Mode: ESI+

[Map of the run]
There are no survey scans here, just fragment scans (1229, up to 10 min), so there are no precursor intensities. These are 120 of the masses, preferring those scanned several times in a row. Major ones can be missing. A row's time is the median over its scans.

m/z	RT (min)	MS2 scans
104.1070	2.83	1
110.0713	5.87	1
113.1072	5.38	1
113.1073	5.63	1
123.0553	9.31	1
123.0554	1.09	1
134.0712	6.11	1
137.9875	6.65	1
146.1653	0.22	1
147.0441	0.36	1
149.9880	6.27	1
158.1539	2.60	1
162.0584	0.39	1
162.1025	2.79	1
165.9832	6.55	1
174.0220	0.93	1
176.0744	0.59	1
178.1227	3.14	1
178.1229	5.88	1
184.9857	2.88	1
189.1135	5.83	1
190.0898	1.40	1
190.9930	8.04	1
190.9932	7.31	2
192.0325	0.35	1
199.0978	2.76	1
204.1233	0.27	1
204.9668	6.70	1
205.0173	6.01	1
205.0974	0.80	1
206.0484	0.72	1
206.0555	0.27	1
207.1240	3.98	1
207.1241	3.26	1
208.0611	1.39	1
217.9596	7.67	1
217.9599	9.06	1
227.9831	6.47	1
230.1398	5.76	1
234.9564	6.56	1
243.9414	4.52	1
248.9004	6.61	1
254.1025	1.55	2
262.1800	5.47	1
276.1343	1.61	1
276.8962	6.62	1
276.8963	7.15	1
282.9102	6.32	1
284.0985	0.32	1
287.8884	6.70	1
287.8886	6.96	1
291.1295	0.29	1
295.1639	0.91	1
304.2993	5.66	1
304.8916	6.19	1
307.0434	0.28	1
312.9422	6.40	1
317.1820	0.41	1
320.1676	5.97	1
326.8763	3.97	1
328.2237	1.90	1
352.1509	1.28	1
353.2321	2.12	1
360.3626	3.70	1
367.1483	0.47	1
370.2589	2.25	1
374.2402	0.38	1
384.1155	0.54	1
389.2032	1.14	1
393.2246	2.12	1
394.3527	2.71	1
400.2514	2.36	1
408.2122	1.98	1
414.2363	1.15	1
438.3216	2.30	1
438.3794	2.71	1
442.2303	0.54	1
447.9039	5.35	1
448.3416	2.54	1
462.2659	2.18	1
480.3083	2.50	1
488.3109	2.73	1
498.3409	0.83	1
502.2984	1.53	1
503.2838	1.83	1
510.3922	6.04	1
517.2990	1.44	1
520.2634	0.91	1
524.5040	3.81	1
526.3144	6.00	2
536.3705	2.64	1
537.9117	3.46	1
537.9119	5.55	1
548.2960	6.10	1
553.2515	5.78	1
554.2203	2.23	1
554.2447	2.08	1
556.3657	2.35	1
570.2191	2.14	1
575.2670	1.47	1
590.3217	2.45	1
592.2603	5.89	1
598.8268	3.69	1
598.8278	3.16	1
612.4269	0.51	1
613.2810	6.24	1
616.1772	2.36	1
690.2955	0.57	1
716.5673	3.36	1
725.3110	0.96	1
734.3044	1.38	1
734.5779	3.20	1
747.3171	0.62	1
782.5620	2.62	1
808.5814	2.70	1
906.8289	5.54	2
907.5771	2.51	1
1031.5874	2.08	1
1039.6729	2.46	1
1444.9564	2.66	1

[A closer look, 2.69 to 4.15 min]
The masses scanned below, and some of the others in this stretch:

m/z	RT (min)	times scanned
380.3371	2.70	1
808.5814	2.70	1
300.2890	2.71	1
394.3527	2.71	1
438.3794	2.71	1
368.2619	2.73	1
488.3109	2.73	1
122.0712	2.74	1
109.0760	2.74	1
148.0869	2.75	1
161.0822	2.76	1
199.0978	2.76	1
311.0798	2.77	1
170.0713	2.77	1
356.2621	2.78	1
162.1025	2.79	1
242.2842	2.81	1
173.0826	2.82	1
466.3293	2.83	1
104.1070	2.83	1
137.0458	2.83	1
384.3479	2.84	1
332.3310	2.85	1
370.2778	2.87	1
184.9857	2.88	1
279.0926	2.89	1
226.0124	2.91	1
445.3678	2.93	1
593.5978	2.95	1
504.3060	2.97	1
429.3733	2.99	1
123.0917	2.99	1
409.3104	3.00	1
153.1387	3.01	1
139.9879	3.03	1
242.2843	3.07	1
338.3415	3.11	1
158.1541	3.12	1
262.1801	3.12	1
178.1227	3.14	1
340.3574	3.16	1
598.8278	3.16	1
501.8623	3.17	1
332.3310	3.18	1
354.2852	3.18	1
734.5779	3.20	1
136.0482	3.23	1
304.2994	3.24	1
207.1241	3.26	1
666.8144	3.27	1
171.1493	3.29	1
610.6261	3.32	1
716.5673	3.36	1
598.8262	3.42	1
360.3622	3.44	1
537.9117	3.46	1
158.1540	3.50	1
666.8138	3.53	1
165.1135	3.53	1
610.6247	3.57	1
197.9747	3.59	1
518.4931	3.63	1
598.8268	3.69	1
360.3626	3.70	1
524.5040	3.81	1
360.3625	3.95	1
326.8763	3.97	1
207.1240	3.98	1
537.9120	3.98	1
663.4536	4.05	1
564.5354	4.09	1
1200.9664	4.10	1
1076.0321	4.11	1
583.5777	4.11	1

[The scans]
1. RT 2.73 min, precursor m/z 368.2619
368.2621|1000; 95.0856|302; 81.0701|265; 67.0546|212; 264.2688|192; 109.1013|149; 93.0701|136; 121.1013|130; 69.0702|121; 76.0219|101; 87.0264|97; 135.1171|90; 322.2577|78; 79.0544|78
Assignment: Ion C21H38NO2S+, likely [M+H]+ of C21H37NO2S; structure open.
Possible structures for C21H37NO2S [M+H]+ (probability):
  CCCCCC=CCC=CCCCCCCCC1NC(C(=O)O)CS1 (in silico) 0.15
  other 0.85
Annotated peaks:
  67.0546 = C5H7+
  69.0702 = C5H9+
  76.0219 = C2H6NS+
  79.0544 = C6H7+
  81.0701 = C6H9+
  87.0264 = C4H7S+
  93.0701 = C7H9+
  95.0856 = C7H11+
  109.1013 = C8H13+
  121.1013 = C9H13+
  135.1171 = C10H15+
  264.2688 = C18H34N+
  322.2577 = C20H36NS+ (CH2O2 lost)
  368.2621 = C21H38NO2S+ precursor

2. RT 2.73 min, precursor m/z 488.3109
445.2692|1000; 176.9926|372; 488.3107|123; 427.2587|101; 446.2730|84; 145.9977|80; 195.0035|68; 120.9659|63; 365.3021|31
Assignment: Likely the lipid LPE O-18:1 (C23H48NO6P, [M+Na]+).
Annotated peaks:
  145.9977 = C2H6NNaO3P+
  176.9926 = C3H7NaO5P+
  195.0035 = C3H9NaO6P+
  427.2587 = C21H41NaO5P+ (C2H7NO lost)
  445.2692 = C21H43NaO6P+ (C2H5N lost)
  488.3107 = C23H48NNaO6P+ precursor

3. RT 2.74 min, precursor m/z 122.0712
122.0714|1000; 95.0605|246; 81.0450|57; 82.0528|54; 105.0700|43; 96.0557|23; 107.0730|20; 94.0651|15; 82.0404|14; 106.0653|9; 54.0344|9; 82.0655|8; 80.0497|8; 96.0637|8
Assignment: Ion formula C6H8N3+; adduct and structure open.
Annotated peaks:
  81.0450 = C4H5N2+ (C2H3N lost)
  82.0404 = C3H4N3+ (C3H4 lost)
  95.0605 = C5H7N2+ (HCN lost)
  96.0557 = C4H6N3+ (C2H2 lost)
  122.0714 = C6H8N3+ precursor

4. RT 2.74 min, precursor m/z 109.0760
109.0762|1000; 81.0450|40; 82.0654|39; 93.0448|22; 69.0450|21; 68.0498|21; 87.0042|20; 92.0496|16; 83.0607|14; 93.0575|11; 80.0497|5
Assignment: Ion formula C6H9N2+; adduct and structure open.
Annotated peaks:
  68.0498 = C4H6N+ (C2H3N lost)
  69.0450 = C3H5N2+ (C3H4 lost)
  80.0497 = C5H6N+ (CH3N lost)
  81.0450 = C4H5N2+ (C2H4 lost)
  82.0654 = C5H8N+ (HCN lost)
  83.0607 = C4H7N2+ (C2H2 lost)
  92.0496 = C6H6N+ (NH3 lost)
  93.0448 = C5H5N2+ (CH4 lost)
  93.0575 = C6H7N+•
  109.0762 = C6H9N2+ precursor

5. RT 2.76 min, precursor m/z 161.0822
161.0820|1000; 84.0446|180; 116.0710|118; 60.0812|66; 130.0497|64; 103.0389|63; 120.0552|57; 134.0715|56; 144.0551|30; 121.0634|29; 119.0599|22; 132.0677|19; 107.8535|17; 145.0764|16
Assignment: Ion formula probably C8H9N4+.

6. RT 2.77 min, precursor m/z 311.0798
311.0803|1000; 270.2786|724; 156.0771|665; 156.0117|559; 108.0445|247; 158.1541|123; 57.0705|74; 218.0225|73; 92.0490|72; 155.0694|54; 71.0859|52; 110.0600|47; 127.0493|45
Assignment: Ion formula C12H15N4O4S+; adduct and structure open. Class: Benzene and substituted derivatives.
Annotated peaks:
  57.0705 = C4H9+
  71.0859 = C5H11+
  92.0490 = C6H6N+
  108.0445 = C6H6NO+
  110.0600 = C6H8NO+
  156.0117 = C6H6NO2S+
  156.0771 = C6H10N3O2+
  218.0225 = C6H8N3O4S+ (C6H7N lost)
  311.0803 = C12H15N4O4S+ precursor

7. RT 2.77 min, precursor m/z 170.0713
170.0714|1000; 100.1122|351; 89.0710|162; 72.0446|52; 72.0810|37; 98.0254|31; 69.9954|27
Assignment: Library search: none. No confident formula.

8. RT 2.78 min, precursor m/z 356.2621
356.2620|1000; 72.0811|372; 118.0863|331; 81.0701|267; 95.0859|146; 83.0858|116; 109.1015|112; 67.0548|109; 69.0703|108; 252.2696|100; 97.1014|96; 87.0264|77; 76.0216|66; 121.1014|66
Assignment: Level 4: C20H37NO2S | [M+H]+.
Annotated peaks:
  67.0548 = C5H7+
  69.0703 = C5H9+
  72.0811 = C4H10N+
  76.0216 = C2H6NS+
  81.0701 = C6H9+
  83.0858 = C6H11+
  87.0264 = C4H7S+
  95.0859 = C7H11+
  97.1014 = C7H13+
  109.1015 = C8H13+
  118.0863 = C5H12NO2+
  121.1014 = C9H13+
  252.2696 = C17H34N+
  356.2620 = C20H38NO2S+ precursor

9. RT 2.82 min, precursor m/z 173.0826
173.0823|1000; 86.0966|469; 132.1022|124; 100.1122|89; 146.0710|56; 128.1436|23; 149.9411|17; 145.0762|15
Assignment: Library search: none. No confident formula. Losses from the precursor: HCN to 146.0710. Fragments with one fitting formula: 146.0710 C8H8N3+, 86.0966 C5H12N+. Often a marker: 86.0966 (leucine or isoleucine immonium); isomers are possible.

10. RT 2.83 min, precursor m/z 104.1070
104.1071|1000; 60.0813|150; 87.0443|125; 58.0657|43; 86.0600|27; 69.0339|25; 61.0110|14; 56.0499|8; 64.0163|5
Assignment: Likely Choline, C[N+](C)(C)CCO or a close isomer (C5H14NO, [M]+). Class: Organonitrogen compounds.
Possible structures for C5H14NO [M]+ (probability):
  Choline, C[N+](C)(C)CCO 0.48
  other 0.52
Annotated peaks:
  56.0499 = C3H6N+
  58.0657 = C3H8N+ (C2H6O lost)
  60.0813 = C3H10N+ (C2H4O lost)
  104.1071 = C5H14NO+ precursor

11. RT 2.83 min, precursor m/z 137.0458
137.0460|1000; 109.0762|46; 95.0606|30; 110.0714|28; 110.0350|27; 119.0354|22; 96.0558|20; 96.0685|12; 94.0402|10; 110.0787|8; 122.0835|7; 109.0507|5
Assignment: Ion formula C5H5N4O+; adduct and structure open.

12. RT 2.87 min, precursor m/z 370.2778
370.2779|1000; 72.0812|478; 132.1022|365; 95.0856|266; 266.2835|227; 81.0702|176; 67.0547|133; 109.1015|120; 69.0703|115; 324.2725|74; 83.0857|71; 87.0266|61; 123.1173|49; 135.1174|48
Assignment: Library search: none. Ranked ion formulas (unconfirmed): C21H40NO2S+, score 0.55. Top candidate: [M+H]+ of C21H39NO2S. Assuming C21H40NO2S+: assigned product ions: 324.2725 C20H38NS+, 266.2835 C18H36N+, 135.1174 C10H15+, 132.1022 C6H14NO2+, 123.1173 C9H15+, 109.1015 C8H13+, 95.0856 C7H11+, 87.0266 C4H7S+, 83.0857 C6H11+, 81.0702 C6H9+, 72.0812 C4H10N+, 69.0703 C5H9+, 67.0547 C5H7+. Losses from the precursor: CH2O2 to 324.2725.

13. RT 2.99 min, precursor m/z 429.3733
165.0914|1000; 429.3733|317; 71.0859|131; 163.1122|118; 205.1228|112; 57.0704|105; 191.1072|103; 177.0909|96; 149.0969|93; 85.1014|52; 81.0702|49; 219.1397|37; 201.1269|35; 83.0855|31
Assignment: Ion formula C29H49O2+; adduct and structure open. Class: Prenol lipids.
Possible structures (probability):
  Cc1c(C)c2c(c(C)c1O)C=CC(C)(CCCC(C)CCCC(C)CCCC(C)C)O2 as [M+H]+ 0.12
  Tocopherylquinone, CC1=C(C)C(=O)C(CCC(C)(O)CCCC(C)CCCC(C)CCCC(C)C)=C(C)C1=O as [M+H-H2O]+ 0.09
  Cc1c(C)c2c(c(C)c1O)CCC(C)(CCCC(C)CCCC(C)CCCC(C)(C)O)O2 as [M+H-H2O]+ 0.04
  13-hydroxy-alpha-tocopherol, Cc1c(C)c2c(c(C)c1O)CCC(C)(CCCC(C)CCCC(C)CCCC(C)CO)O2 as [M+H-H2O]+ 0.03
  other 0.72
Annotated peaks:
  57.0704 = C4H9+
  71.0859 = C5H11+
  81.0702 = C6H9+
  85.1014 = C6H13+
  149.0969 = C10H13O+
  163.1122 = C11H15O+
  165.0914 = C10H13O2+
  177.0909 = C11H13O2+
  191.1072 = C12H15O2+
  205.1228 = C13H17O2+
  429.3733 = C29H49O2+ precursor

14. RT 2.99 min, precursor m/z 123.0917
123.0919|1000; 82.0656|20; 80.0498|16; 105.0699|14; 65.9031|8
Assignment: Ion formula C7H11N2+; adduct and structure open.
Annotated peaks:
  80.0498 = C5H6N+ (C2H5N lost)
  82.0656 = C5H8N+ (C2H3N lost)
  123.0919 = C7H11N2+ precursor

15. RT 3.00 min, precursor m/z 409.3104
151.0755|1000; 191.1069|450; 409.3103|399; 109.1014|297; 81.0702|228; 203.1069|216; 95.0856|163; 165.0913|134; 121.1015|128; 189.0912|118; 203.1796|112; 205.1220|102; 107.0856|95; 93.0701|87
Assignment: Ion formula C28H41O2+; adduct and structure open. Class: Prenol lipids.
Possible structures for C28H42O3 [M+H-H2O]+ (probability):
  13'-Hydroxy-gamma-tocotrienol, CC(=CCCC(C)=CCCC(C)=CCCC1(C)CCc2cc(O)c(C)c(C)c2O1)CO 0.13
  other 0.87
Annotated peaks:
  81.0702 = C6H9+
  93.0701 = C7H9+
  95.0856 = C7H11+
  107.0856 = C8H11+
  109.1014 = C8H13+
  121.1015 = C9H13+
  151.0755 = C9H11O2+
  165.0913 = C10H13O2+
  189.0912 = C12H13O2+
  191.1069 = C12H15O2+
  203.1069 = C13H15O2+
  203.1796 = C15H23+
  205.1220 = C13H17O2+
  409.3103 = C28H41O2+ precursor

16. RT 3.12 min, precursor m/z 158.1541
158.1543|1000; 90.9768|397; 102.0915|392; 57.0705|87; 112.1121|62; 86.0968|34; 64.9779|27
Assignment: Ion C9H20NO+, likely [M+H]+ of C9H19NO; structure open.
Annotated peaks:
  57.0705 = C4H9+
  86.0968 = C5H12N+ (C4H8O lost)
  102.0915 = C5H12NO+ (C4H8 lost)
  112.1121 = C7H14N+ (C2H6O lost)
  158.1543 = C9H20NO+ precursor

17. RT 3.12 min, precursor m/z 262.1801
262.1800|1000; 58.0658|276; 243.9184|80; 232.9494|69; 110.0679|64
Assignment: Ion formula C16H24NO2+; adduct and structure open.
Annotated peaks:
  58.0658 = C3H8N+
  262.1800 = C16H24NO2+ precursor

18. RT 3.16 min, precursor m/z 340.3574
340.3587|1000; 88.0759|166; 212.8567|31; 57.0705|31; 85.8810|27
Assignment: Ion formula C22H46NO+; adduct and structure open.
Possible structures for C22H45NO [M+H]+ (probability):
  Docosanamide, CCCCCCCCCCCCCCCCCCCCCC(N)=O 0.22
  4-octadecylmorpholine, CCCCCCCCCCCCCCCCCCN1CCOCC1 0.11
  4-(16-methylheptadecyl)morpholine, CC(C)CCCCCCCCCCCCCCCN1CCOCC1 0.06
  2-methyl-N-octadecylpropanamide, CCCCCCCCCCCCCCCCCCNC(=O)C(C)C 0.04
  other 0.57
Annotated peaks:
  57.0705 = C4H9+
  88.0759 = C4H10NO+
  340.3587 = C22H46NO+ precursor

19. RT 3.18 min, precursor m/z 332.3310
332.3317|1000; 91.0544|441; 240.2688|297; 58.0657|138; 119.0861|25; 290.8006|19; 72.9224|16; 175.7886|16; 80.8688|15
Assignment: Ion formula C23H42N+; adduct and structure open. Class: Benzene and substituted derivatives.
Annotated peaks:
  58.0657 = C3H8N+
  91.0544 = C7H7+
  119.0861 = C9H11+
  240.2688 = C16H34N+ (C7H8 lost)
  332.3317 = C23H42N+ precursor

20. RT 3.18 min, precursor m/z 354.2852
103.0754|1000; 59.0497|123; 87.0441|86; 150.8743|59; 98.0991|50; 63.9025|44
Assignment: Ion C17H40NO6+, likely [M+NH4]+ of C17H36O6; structure open. Class: Organooxygen compounds.
Possible structures for C17H36O6 [M+NH4]+ (probability):
  CCCCOCCOCCOCOCCOCCOCCCC 0.40
  other 0.60
Annotated peaks:
  59.0497 = C3H7O+
  87.0441 = C4H7O2+
  103.0754 = C5H11O2+

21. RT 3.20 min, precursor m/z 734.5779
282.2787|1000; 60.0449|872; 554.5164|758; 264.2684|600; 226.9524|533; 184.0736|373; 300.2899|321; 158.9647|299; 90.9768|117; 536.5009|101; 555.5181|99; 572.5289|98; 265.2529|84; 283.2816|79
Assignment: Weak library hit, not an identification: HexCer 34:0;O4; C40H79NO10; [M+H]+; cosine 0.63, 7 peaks. No confident formula. Losses from the precursor: C6H12O6 to 554.5164. Fragments with one fitting formula: 60.0449 C2H6NO+.

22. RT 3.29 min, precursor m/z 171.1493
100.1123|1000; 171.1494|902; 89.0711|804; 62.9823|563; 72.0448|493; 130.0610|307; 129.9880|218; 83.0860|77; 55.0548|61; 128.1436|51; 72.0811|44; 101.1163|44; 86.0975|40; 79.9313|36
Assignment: Ion C9H19N2O+, likely [M+H]+ of C9H18N2O; structure open.
Annotated peaks:
  55.0548 = C4H7+
  72.0448 = C3H6NO+ (C6H13N lost)
  72.0811 = C4H10N+ (C5H9NO lost)
  83.0860 = C6H11+ (C3H8N2O lost)
  89.0711 = C3H9N2O+ (C6H10 lost)
  100.1123 = C6H14N+ (C3H5NO lost)
  128.1436 = C8H18N+ (HNCO lost)
  171.1494 = C9H19N2O+ precursor

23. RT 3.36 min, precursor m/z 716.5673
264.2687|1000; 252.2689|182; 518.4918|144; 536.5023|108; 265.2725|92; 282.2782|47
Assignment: Likely the lipid HexCer 34:1;O3 (C40H77NO9, [M+H]+).
Annotated peaks:
  252.2689 = C17H34N+
  264.2687 = C18H34N+
  282.2782 = C18H36NO+
  518.4918 = C34H64NO2+
  536.5023 = C34H66NO3+

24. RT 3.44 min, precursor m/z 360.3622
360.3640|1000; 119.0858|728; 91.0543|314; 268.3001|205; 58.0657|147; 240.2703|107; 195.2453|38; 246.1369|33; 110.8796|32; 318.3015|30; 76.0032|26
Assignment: Ion C25H46N+, likely [M]+ of C25H46N; structure open. Class: Benzene and substituted derivatives.
Possible structures for C25H46N [M]+ (probability):
  (4-ethylphenyl)methyl-dimethyl-tetradecylazanium, CCCCCCCCCCCCCC[N+](C)(C)Cc1ccc(CC)cc1 0.49
  Cetalkonium, CCCCCCCCCCCCCCCC[N+](C)(C)Cc1ccccc1 0.13
  other 0.38
Annotated peaks:
  58.0657 = C3H8N+
  91.0543 = C7H7+
  119.0858 = C9H11+
  268.3001 = C18H38N+ (C7H8 lost)
  360.3640 = C25H46N+ precursor

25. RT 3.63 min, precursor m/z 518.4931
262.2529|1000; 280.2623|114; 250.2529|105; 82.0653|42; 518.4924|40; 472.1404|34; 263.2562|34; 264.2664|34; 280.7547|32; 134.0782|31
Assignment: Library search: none. Ranked ion formulas (unconfirmed): C34H64NO2+, score 0.71. Assuming C34H64NO2+: assigned product ions: 262.2529 C18H32N+, 250.2529 C17H32N+, 82.0653 C5H8N+.

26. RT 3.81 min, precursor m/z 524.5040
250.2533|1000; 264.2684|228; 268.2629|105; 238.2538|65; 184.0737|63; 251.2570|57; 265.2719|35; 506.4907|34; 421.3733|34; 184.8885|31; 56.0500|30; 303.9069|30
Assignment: Ion C33H66NO3+, likely [M+H]+ of C33H65NO3; structure open.
Annotated peaks:
  238.2538 = C16H32N+
  250.2533 = C17H32N+
  264.2684 = C18H34N+
  268.2629 = C17H34NO+

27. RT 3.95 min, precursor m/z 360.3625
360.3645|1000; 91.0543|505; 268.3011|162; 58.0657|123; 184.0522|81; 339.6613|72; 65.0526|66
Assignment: Cetalkonium, CCCCCCCCCCCCCCCC[N+](C)(C)Cc1ccccc1 or a close isomer (C25H46N, [M]+). Class: Benzene and substituted derivatives.
Annotated peaks:
  58.0657 = C3H8N+
  91.0543 = C7H7+
  268.3011 = C18H38N+ (C7H8 lost)
  360.3645 = C25H46N+ precursor

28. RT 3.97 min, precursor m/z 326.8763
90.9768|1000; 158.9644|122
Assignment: Probably not a sample metabolite as such: salt cluster ion, C2H6O6Cl2Na4K+.

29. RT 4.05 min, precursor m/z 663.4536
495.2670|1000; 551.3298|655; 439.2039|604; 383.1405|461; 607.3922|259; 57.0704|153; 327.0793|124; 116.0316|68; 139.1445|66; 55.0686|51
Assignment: Tris(2,4-di-tert-butylphenyl)phosphate, C42H63O4P, [M+H]+, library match (level 2). SMILES C(C)(C)(C)c1cc(C(C)(C)C)ccc1OP(=O)(Oc1ccc(C(C)(C)C)cc1C(C)(C)C)Oc1ccc(C(C)(C)C)cc1C(C)(C)C.
Annotated peaks:
  383.1405 = C22H24O4P+
  439.2039 = C26H32O4P+
  495.2670 = C30H40O4P+
  551.3298 = C34H48O4P+
  607.3922 = C38H56O4P+ (C4H8 lost)

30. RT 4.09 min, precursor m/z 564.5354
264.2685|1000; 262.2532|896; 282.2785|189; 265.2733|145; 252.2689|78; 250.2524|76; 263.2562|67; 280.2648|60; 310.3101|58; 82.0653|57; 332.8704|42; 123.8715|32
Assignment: ceramide; Cer 36:2;O2; C36H69NO3; [M+H]+.
Annotated peaks:
  82.0653 = C5H8N+
  250.2524 = C17H32N+
  252.2689 = C17H34N+
  262.2532 = C18H32N+
  264.2685 = C18H34N+
  280.2648 = C18H34NO+
  282.2785 = C18H36NO+
  310.3101 = C20H40NO+

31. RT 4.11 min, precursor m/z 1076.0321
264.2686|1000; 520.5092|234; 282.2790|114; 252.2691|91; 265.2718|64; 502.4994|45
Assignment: Ion formula C68H135N2O6+; adduct and structure open.
Annotated peaks:
  252.2691 = C17H34N+
  264.2686 = C18H34N+
  282.2790 = C18H36NO+
  502.4994 = C34H64NO+

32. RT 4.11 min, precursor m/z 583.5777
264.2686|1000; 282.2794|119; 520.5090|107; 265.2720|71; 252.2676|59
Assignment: Tentatively the lipid Cer 36:1;O2 (C36H71NO3, [M+NH4]+).
Annotated peaks:
  264.2686 = C18H34N+
  282.2794 = C18H36NO+
  520.5090 = C34H66NO2+

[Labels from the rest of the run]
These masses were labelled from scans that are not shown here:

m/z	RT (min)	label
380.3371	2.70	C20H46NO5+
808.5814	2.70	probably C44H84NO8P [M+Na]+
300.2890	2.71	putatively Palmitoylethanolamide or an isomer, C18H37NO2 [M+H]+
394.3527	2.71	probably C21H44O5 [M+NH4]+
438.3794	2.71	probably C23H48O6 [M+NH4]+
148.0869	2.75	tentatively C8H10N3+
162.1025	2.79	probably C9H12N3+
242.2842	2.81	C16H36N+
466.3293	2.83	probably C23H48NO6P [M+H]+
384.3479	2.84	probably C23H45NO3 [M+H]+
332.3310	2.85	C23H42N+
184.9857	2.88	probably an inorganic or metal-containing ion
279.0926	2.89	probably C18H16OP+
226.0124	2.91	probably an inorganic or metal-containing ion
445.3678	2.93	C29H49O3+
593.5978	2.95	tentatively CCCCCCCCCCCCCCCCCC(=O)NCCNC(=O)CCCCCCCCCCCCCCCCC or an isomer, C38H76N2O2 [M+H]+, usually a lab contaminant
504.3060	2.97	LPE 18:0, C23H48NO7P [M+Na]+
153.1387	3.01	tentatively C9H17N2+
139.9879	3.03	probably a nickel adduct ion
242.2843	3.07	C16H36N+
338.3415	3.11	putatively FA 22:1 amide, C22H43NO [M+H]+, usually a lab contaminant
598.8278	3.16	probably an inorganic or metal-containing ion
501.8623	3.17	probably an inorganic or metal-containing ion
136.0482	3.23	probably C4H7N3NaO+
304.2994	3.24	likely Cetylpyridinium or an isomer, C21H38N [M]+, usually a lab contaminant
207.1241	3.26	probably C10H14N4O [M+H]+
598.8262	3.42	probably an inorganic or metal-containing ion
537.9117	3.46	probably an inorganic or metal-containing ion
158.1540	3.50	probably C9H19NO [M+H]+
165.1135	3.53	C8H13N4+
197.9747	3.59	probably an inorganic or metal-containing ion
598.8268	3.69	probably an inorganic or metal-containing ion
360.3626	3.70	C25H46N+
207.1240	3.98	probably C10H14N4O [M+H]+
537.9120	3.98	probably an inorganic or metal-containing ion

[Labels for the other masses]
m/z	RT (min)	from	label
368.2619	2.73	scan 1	probably C21H37NO2S [M+H]+
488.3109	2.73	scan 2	likely LPE O-18:1, C23H48NO6P [M+Na]+
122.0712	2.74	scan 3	C6H8N3+
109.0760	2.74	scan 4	C6H9N2+
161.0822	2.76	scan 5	tentatively C8H9N4+
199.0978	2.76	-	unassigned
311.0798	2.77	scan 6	C12H15N4O4S+
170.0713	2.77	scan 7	unassigned
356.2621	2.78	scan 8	probably C20H37NO2S [M+H]+
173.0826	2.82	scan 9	unassigned
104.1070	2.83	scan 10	likely Choline or an isomer, C5H14NO [M]+
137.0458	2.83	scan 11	probably C5H5N4O+
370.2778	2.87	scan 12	unassigned
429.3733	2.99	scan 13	C29H49O2+
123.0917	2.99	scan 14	C7H11N2+
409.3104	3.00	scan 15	C28H41O2+
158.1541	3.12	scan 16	probably C9H19NO [M+H]+
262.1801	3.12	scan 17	C16H24NO2+
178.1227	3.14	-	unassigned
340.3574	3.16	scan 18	C22H46NO+
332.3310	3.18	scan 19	C23H42N+
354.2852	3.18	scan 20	probably C17H36O6 [M+NH4]+
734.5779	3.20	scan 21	unassigned
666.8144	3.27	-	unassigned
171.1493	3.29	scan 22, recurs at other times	probably C9H18N2O [M+H]+ (perhaps background, or a peak's tail)
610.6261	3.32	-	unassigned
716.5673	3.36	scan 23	likely HexCer 34:1;O3, C40H77NO9 [M+H]+
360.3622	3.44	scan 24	probably C25H46N [M]+
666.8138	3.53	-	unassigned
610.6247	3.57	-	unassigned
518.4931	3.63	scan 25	unassigned
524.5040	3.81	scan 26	probably C33H65NO3 [M+H]+
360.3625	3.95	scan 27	Cetalkonium or an isomer, C25H46N [M]+, usually a lab contaminant
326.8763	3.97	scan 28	probably a salt cluster ion
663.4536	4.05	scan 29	putatively Tris(2,4-di-tert-butylphenyl)phosphate, C42H63O4P [M+H]+, usually a lab contaminant
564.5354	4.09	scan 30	Cer 36:2;O2, C36H69NO3 [M+H]+
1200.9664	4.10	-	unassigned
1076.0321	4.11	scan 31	C68H135N2O6+
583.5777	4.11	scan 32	tentatively Cer 36:1;O2, C36H71NO3 [M+NH4]+